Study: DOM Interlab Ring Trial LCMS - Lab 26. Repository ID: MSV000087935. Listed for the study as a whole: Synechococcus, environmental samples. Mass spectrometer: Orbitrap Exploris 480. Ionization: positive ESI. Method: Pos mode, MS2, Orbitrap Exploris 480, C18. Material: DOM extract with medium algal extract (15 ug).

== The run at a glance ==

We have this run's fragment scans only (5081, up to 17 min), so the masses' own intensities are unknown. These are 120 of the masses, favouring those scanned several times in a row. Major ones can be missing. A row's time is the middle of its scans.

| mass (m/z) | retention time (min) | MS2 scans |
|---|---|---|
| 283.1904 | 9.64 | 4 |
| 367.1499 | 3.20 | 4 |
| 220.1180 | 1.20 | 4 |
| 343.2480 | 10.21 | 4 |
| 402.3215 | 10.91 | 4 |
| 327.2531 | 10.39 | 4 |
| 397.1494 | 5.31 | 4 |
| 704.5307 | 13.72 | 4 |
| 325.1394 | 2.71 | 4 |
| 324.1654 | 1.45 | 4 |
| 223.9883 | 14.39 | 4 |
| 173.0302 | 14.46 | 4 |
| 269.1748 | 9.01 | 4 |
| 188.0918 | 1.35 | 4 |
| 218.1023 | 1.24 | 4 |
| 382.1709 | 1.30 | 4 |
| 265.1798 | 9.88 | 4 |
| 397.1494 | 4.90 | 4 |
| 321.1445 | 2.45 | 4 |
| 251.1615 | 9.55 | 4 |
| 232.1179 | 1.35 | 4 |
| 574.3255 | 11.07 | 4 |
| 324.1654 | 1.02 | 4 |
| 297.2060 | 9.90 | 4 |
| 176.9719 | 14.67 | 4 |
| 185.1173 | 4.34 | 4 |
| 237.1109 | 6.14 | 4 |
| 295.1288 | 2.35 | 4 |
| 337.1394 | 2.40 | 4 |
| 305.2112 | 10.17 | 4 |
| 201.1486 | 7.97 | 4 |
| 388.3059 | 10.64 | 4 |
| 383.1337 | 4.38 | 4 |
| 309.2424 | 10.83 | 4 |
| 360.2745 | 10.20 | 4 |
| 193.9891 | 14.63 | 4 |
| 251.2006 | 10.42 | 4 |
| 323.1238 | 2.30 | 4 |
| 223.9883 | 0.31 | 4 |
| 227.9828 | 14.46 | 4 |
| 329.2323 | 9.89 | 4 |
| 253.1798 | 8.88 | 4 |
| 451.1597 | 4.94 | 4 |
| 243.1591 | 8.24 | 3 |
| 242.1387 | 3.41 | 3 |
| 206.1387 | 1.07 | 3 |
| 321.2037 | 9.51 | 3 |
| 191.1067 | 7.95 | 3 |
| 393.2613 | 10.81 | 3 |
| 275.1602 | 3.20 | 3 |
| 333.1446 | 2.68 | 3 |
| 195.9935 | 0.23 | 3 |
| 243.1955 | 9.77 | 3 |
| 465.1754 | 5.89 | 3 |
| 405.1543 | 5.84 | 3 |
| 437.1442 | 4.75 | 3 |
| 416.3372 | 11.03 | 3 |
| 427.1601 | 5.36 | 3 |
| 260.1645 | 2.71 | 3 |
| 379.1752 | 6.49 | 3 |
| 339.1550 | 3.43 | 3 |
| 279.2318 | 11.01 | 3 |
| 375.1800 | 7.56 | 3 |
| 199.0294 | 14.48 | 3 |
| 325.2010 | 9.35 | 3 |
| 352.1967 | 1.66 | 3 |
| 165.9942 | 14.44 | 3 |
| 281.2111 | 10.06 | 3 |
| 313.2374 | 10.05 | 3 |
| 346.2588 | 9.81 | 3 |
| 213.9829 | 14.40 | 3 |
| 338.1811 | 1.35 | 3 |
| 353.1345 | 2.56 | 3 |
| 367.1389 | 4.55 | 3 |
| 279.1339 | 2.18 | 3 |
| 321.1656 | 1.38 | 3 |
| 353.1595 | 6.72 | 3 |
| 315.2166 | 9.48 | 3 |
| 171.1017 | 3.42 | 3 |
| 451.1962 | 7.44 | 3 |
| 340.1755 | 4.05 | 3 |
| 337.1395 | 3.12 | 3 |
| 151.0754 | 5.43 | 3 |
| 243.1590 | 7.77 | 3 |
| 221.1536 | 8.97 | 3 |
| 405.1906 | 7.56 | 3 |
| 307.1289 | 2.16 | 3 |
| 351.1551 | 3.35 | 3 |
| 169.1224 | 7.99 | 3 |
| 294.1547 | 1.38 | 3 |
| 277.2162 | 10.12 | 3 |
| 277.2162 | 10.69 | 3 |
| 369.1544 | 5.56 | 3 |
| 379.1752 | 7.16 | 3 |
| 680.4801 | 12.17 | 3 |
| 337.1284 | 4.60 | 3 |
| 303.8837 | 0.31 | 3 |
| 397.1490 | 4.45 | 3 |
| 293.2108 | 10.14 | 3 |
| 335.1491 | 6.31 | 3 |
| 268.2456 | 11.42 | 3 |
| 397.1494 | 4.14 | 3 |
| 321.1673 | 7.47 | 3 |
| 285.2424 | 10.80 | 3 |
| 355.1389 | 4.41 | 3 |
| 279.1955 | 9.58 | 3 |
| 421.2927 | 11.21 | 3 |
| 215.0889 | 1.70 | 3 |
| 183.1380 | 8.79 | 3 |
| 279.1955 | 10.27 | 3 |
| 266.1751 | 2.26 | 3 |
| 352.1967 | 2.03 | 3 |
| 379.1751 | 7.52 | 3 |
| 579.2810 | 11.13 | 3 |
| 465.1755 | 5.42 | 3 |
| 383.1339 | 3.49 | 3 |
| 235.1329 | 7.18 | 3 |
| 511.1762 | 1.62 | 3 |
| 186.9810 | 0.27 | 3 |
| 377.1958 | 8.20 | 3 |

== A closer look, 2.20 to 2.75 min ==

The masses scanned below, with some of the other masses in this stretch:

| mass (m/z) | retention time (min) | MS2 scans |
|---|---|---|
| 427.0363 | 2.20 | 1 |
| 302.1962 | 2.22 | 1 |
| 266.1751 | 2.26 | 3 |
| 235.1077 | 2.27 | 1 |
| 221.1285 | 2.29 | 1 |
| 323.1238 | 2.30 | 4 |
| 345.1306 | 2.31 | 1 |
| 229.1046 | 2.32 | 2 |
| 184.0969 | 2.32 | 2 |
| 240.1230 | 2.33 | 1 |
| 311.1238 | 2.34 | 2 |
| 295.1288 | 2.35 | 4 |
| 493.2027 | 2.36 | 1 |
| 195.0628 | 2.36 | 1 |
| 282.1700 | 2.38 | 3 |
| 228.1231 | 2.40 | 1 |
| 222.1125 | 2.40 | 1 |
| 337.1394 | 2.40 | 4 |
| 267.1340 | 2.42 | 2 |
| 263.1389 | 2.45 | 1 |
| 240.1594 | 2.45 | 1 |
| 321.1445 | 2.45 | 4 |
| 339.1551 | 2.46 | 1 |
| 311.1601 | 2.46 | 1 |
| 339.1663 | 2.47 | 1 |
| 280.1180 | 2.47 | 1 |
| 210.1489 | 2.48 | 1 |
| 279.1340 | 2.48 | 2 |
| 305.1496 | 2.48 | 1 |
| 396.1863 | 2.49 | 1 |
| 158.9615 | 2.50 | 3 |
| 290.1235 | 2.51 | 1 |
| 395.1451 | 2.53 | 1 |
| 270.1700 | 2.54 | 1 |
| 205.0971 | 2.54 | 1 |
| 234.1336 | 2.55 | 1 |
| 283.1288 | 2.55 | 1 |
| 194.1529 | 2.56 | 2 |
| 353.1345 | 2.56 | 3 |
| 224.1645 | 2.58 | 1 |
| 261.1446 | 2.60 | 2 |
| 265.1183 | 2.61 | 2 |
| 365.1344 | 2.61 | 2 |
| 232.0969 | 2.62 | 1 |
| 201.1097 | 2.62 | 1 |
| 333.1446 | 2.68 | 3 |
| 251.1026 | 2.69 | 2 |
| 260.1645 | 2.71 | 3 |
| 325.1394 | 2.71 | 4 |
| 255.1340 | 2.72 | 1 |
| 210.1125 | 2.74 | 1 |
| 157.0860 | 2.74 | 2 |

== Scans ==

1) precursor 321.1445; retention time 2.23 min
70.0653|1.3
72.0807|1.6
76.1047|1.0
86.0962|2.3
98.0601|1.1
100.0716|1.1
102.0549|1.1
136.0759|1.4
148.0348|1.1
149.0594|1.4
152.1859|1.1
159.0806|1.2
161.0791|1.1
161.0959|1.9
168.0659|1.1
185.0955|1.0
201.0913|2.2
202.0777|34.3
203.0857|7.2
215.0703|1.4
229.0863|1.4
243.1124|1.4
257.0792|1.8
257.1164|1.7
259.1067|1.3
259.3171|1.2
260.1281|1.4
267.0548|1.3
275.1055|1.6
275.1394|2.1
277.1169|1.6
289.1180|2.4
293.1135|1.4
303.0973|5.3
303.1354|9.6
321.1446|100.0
Ion formula probably C16H21N2O5+. The call may need more than this one scan.

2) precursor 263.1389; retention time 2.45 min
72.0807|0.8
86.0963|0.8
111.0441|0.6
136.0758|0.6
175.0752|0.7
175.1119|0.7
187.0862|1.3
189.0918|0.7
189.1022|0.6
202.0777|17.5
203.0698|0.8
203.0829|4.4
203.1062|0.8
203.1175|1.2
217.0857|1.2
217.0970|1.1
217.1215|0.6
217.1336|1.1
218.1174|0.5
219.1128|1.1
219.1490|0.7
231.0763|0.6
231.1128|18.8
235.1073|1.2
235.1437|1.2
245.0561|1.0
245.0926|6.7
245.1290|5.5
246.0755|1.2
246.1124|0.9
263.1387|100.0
Ion formula probably C14H19N2O3+.

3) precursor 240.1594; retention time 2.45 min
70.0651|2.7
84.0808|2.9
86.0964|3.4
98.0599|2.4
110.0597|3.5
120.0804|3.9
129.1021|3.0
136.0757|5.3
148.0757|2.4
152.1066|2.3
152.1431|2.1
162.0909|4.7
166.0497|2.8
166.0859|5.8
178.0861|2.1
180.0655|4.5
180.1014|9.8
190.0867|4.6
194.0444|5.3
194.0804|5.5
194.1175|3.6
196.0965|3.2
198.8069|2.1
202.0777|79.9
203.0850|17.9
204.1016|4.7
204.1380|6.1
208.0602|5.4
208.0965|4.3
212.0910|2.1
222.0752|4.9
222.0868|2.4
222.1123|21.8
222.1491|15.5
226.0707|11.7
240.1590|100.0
Composition C13H22NO3+; not identified further. This ion alone may not settle the call.

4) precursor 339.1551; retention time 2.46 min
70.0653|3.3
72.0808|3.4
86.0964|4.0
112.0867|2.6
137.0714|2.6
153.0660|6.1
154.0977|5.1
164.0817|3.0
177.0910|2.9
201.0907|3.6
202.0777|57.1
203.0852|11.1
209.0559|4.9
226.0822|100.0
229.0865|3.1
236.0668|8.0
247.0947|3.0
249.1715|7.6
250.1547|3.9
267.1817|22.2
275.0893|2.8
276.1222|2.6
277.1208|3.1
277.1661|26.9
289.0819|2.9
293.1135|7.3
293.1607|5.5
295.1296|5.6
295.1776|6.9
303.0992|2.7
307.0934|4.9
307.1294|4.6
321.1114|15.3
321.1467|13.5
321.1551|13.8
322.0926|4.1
Small ions: 154.0977 C7H12N3O+, 153.0660 C7H9N2O2+. No formula scored well. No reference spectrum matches.

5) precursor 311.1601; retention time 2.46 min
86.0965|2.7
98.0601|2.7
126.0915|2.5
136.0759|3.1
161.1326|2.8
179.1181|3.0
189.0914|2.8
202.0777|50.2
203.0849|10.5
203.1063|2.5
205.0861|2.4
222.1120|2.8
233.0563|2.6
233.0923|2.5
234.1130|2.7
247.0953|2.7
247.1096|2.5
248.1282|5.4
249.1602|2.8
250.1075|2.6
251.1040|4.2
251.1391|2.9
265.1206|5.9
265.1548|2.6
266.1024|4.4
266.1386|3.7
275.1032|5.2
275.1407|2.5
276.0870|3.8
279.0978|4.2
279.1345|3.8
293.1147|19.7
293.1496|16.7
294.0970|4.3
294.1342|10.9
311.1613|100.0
Ion formula probably C15H23N2O5+. This ion alone may not settle the call.

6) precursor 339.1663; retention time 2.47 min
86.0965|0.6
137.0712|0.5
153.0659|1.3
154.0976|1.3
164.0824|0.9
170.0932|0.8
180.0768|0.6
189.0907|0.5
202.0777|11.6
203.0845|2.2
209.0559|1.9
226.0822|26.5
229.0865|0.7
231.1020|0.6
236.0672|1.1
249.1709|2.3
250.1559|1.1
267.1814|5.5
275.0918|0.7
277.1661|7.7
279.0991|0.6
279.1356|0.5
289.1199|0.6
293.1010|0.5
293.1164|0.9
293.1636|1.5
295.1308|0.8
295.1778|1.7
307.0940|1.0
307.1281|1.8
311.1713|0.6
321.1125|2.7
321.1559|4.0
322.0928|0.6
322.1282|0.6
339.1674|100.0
Ion formula probably C15H23N4O5+.
Peak formulas, by exact mass: 153.0659 C7H9N2O2+ | 154.0976 C7H12N3O+ | 209.0559 C9H9N2O4+ | 226.0822 C9H12N3O4+ | 236.0672 C10H10N3O4+ | 249.1709 C13H21N4O+ (C2H2O4 lost) | 267.1814 C13H23N4O2+ (C2O3 lost) | 277.1661 C14H21N4O2+ (CH2O3 lost) | 321.1559 C15H21N4O4+ (H2O lost) | 339.1674 C15H23N4O5+ (precursor)

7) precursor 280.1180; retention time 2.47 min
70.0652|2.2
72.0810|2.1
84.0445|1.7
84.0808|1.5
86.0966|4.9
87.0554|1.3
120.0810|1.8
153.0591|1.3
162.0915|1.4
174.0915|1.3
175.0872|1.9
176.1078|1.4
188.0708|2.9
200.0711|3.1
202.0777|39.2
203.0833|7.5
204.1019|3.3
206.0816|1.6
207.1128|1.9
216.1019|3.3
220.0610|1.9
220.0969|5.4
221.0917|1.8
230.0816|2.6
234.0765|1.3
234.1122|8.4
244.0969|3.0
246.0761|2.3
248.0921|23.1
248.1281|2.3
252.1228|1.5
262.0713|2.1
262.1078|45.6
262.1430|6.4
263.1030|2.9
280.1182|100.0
Composition C14H18NO5+; not identified further.
Peak formulas, by exact mass: 70.0652 C4H8N+ | 72.0810 C4H10N+ | 86.0966 C5H12N+ | 188.0708 C11H10NO2+ (C3H8O3 lost) | 200.0711 C12H10NO2+ | 204.1019 C12H14NO2+ (C2H4O3 lost) | 216.1019 C13H14NO2+ (CH2O2 + H2O lost) | 220.0610 C11H10NO4+ (C3H8O lost) | 220.0969 C12H14NO3+ (C2H4O2 lost) | 230.0816 C13H12NO3+ | 234.1122 C13H16NO3+ (CH2O2 lost) | 244.0969 C14H14NO3+ (2 H2O lost) | 246.0761 C13H12NO4+ | 248.0921 C13H14NO4+ (CH4O lost) | 262.1078 C14H16NO4+ (H2O lost) | 280.1182 C14H18NO5+ (precursor)

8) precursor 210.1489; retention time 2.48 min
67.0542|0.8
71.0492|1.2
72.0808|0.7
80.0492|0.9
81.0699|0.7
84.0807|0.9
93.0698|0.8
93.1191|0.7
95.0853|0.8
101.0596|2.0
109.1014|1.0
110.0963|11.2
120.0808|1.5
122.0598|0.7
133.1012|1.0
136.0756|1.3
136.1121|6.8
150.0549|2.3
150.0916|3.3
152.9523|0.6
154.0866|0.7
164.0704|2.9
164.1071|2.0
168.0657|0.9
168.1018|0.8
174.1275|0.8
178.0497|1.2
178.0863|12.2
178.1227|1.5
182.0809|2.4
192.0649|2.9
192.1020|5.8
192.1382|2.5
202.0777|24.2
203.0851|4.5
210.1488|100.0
Composition C12H20NO2+; not identified further.

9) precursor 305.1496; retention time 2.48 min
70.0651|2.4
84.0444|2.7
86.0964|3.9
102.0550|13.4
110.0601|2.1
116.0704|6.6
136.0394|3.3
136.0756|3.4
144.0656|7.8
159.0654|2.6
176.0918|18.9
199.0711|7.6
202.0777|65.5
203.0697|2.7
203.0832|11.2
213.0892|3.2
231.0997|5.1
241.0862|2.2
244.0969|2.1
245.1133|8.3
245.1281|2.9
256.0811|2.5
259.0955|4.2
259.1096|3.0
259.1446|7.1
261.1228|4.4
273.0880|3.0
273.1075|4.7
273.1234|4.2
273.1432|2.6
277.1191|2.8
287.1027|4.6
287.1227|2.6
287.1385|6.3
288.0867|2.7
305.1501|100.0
Ion formula probably C16H21N2O4+.

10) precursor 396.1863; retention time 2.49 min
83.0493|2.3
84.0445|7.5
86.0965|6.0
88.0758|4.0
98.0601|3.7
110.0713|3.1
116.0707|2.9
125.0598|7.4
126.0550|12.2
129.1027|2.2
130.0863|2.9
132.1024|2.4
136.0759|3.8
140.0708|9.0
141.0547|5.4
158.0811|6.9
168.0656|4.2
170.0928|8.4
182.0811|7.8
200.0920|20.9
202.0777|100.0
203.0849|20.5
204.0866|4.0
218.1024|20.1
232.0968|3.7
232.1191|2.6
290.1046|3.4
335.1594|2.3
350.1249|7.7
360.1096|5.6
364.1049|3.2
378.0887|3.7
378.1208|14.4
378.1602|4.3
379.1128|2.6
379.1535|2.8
C16H30NO10+; most likely C16H29NO10 as [M+H]+. No structure assigned.

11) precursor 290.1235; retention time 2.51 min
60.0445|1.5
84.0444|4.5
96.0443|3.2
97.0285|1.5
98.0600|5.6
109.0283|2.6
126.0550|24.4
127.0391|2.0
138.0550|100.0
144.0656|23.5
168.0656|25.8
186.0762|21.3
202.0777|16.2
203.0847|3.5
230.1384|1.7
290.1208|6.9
Composition C12H20NO7+; not identified further.
Peak formulas, by exact mass: 84.0444 C4H6NO+ | 98.0600 C5H8NO+ | 126.0550 C6H8NO2+ | 138.0550 C7H8NO2+ | 144.0656 C6H10NO3+ | 168.0656 C8H10NO3+ | 186.0762 C8H12NO4+ | 290.1208 C12H20NO7+ (precursor)

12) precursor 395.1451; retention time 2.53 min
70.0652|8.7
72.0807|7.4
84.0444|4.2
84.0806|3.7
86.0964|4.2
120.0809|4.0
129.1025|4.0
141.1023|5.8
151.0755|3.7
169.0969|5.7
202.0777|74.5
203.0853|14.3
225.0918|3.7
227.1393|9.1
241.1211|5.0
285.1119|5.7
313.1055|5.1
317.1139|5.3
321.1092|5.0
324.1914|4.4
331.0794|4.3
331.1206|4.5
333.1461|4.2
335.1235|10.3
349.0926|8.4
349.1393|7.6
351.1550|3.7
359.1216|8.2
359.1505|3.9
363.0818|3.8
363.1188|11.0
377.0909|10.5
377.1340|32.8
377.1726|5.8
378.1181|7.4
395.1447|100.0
Formula only (level 4): C18H22N2O8, [M+H]+.
Peak formulas, by exact mass: 70.0652 C4H8N+ | 72.0807 C4H10N+ | 84.0444 C4H6NO+ | 84.0806 C5H10N+ | 86.0964 C5H12N+ | 120.0809 C8H10N+ | 129.1025 C6H13N2O+ | 141.1023 C7H13N2O+ | 151.0755 C9H11O2+ | 169.0969 C8H13N2O2+ | 225.0918 C15H13O2+ | 227.1393 C11H19N2O3+ | 285.1119 C17H17O4+ | 317.1139 C16H17N2O5+ (C2H6O3 lost) | 335.1235 C16H19N2O6+ (C2H4O2 lost) | 349.0926 C17H17O8+ (CH6N2 lost) | 349.1393 C17H21N2O6+ (CH2O2 lost) | 351.1550 C17H23N2O6+ (CO2 lost) | 363.1188 C17H19N2O7+ (CH4O lost) | 377.1340 C18H21N2O7+ (H2O lost) | 378.1181 C18H20NO8+ (NH3 lost) | 395.1447 C18H23N2O8+ (precursor)

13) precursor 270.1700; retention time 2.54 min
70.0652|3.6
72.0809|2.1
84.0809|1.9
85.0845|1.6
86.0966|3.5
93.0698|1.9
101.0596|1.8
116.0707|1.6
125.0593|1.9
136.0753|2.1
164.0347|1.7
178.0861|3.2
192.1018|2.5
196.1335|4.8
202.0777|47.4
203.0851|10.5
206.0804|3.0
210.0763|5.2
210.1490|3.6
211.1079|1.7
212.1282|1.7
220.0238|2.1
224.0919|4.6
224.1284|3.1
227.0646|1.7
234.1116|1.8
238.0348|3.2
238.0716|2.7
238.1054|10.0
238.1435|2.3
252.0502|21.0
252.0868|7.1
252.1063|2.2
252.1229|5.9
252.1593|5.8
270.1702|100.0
Losses from the precursor: H2O to 252.1593. Small ions: 86.0966 C5H12N+, 70.0652 C4H8N+. No formula scored well. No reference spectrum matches.

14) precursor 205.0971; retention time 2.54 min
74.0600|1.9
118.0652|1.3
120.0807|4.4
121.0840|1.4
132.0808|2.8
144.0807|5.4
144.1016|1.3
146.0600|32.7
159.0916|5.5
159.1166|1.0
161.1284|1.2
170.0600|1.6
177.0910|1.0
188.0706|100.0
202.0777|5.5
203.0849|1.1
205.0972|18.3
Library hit: Tryptophan; C11H12N2O2; [M+H]+; NC(Cc1c[nH]c2ccccc12)C(=O)O. Could also be O=C(O)CNCc1c[nH]c2ccccc12.
Peak formulas, by exact mass: 118.0652 C8H8N+ (C3H5NO2 lost) | 132.0808 C9H10N+ (C2H3NO2 lost) | 144.0807 C10H10N+ (CH3NO2 lost) | 146.0600 C9H8NO+ (C2H5NO lost) | 159.0916 C10H11N2+ (CH2O2 lost) | 170.0600 C11H8NO+ (H2O + NH3 lost) | 188.0706 C11H10NO2+ (NH3 lost) | 205.0972 C11H13N2O2+ (precursor)

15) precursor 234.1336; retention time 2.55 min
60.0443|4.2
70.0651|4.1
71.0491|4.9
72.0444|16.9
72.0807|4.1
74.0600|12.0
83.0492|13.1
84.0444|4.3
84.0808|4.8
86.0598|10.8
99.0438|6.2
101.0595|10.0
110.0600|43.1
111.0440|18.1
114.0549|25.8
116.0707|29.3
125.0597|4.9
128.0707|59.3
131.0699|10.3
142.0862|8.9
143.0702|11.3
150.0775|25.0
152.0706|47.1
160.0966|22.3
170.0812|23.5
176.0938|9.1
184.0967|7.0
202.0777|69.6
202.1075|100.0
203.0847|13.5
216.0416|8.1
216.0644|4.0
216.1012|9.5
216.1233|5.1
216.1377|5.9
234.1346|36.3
C10H20NO5+; most likely C10H19NO5 as [M+H]+. No structure assigned.
Peak formulas, by exact mass: 60.0443 C2H6NO+ | 70.0651 C4H8N+ | 71.0491 C4H7O+ | 72.0444 C3H6NO+ | 72.0807 C4H10N+ | 74.0600 C3H8NO+ | 83.0492 C5H7O+ | 84.0444 C4H6NO+ | 84.0808 C5H10N+ | 86.0598 C4H8NO+ | 99.0438 C5H7O2+ | 101.0595 C5H9O2+ | 110.0600 C6H8NO+ | 111.0440 C6H7O2+ | 114.0549 C5H8NO2+ | 116.0707 C5H10NO2+ | 125.0597 C7H9O2+ | 128.0707 C6H10NO2+ | 131.0699 C6H11O3+ | 142.0862 C7H12NO2+ (C3H8O3 lost) | 143.0702 C7H11O3+ (C3H9NO2 lost) | 152.0706 C8H10NO2+ | 160.0966 C7H14NO3+ (C3H6O2 lost) | 170.0812 C8H12NO3+ | 184.0967 C9H14NO3+ | 202.1075 C9H16NO4+ (CH4O lost) | 216.1233 C10H18NO4+ (H2O lost) | 234.1346 C10H20NO5+ (precursor)

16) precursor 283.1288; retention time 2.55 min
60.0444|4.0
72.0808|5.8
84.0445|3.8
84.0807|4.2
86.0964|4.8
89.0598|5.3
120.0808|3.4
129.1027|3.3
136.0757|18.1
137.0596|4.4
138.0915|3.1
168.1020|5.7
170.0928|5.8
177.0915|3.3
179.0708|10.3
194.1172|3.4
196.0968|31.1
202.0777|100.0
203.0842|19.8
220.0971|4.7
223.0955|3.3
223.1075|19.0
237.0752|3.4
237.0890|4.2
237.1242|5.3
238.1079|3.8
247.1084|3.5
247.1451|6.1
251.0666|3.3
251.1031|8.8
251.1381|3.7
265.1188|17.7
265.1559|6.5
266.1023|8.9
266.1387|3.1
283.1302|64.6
C13H19N2O5+; most likely C13H18N2O5 as [M+H]+. No structure assigned.

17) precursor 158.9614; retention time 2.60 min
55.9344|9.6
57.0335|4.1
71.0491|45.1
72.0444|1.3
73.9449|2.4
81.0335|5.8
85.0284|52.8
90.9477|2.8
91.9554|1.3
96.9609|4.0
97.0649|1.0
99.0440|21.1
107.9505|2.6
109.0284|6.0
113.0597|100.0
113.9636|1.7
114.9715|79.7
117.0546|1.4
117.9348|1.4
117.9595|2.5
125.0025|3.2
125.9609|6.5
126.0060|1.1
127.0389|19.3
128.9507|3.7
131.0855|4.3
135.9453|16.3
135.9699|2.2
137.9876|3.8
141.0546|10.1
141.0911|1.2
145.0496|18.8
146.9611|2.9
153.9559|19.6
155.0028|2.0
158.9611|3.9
Likely salt cluster ion.

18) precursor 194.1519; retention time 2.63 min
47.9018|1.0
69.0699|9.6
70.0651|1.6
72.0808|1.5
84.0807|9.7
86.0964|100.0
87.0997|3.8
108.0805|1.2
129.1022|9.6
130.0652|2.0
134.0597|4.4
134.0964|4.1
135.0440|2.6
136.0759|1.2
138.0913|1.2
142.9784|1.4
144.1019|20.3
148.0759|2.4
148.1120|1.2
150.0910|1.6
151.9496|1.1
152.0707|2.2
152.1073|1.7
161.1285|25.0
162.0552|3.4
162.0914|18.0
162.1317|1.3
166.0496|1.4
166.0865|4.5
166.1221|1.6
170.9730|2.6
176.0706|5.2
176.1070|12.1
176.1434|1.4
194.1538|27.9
C12H20NO+; most likely C12H19NO as [M+H]+. No structure assigned.
Peak formulas, by exact mass: 69.0699 C5H9+ | 84.0807 C5H10N+ | 86.0964 C5H12N+ | 134.0964 C9H12N+ (C3H8O lost) | 194.1538 C12H20NO+ (precursor)

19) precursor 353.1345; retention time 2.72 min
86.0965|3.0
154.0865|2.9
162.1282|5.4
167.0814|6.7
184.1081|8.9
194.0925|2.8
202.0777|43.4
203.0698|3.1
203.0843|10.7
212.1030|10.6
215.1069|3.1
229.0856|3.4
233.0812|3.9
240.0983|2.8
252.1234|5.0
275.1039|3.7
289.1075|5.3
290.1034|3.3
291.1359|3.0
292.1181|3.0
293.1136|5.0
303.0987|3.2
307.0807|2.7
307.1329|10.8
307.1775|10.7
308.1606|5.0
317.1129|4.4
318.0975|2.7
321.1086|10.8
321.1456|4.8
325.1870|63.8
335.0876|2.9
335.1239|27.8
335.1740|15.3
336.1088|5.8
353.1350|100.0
Losses from the precursor: H2O to 335.1239, CH4O to 321.1086. Small ions: 167.0814 C8H11N2O2+. No formula scored well. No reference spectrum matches.

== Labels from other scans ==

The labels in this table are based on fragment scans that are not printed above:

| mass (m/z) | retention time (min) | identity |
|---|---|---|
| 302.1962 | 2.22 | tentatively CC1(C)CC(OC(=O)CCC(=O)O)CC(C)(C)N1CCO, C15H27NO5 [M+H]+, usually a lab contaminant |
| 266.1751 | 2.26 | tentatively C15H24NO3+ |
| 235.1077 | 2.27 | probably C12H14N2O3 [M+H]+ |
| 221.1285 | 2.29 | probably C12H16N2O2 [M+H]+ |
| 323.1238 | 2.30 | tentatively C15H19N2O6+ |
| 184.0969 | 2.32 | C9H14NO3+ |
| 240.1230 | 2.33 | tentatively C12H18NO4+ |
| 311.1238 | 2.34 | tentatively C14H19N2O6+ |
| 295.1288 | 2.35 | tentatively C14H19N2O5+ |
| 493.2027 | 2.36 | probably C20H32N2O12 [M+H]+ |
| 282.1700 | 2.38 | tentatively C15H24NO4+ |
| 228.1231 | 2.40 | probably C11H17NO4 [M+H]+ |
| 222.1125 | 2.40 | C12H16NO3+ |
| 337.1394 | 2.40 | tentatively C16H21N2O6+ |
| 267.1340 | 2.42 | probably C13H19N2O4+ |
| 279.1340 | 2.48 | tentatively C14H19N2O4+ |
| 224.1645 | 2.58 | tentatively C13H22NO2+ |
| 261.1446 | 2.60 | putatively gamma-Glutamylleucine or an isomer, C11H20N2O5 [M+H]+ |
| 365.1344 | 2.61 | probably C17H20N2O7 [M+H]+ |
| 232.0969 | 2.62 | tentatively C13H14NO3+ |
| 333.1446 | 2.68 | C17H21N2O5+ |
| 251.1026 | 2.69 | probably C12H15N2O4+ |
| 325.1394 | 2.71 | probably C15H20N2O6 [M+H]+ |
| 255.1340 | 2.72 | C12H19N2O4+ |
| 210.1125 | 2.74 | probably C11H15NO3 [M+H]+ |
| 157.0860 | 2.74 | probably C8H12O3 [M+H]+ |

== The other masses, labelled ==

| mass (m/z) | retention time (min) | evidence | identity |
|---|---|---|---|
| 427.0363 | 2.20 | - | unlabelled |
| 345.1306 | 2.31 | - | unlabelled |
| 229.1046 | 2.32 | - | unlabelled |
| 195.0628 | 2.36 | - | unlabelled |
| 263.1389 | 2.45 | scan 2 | tentatively C14H19N2O3+ |
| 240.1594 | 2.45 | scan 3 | probably C13H22NO3+ |
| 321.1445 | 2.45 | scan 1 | tentatively C16H21N2O5+ |
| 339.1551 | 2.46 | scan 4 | unlabelled |
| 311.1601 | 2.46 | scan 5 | tentatively C15H23N2O5+ |
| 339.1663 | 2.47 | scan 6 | tentatively C15H23N4O5+ |
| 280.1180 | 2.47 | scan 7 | C14H18NO5+ |
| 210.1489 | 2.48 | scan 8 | probably C12H20NO2+ |
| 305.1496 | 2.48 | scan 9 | tentatively C16H21N2O4+ |
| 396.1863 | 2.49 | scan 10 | probably C16H29NO10 [M+H]+ |
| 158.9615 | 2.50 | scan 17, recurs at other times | probably a salt cluster ion (perhaps background, or a peak's tail) |
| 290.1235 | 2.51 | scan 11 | C12H20NO7+ |
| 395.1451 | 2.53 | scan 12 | probably C18H22N2O8 [M+H]+ |
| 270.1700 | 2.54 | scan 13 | unlabelled |
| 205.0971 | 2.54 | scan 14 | putatively Tryptophan or an isomer, C11H12N2O2 [M+H]+ |
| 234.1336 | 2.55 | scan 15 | probably C10H19NO5 [M+H]+ |
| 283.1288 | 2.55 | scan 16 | probably C13H18N2O5 [M+H]+ |
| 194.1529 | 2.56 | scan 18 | probably C12H19NO [M+H]+ |
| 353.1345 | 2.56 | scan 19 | unlabelled |
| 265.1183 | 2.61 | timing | probably [M+H-H2O]+ of the molecule that gives 283.1288 (C13H18N2O5) |
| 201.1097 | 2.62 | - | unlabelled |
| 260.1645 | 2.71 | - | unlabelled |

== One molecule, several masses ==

- At 2.55 min, 2 masses probably come from one molecule, C13H18N2O5: 283.1288 [M+H]+ and 265.1183 [M+H-H2O]+.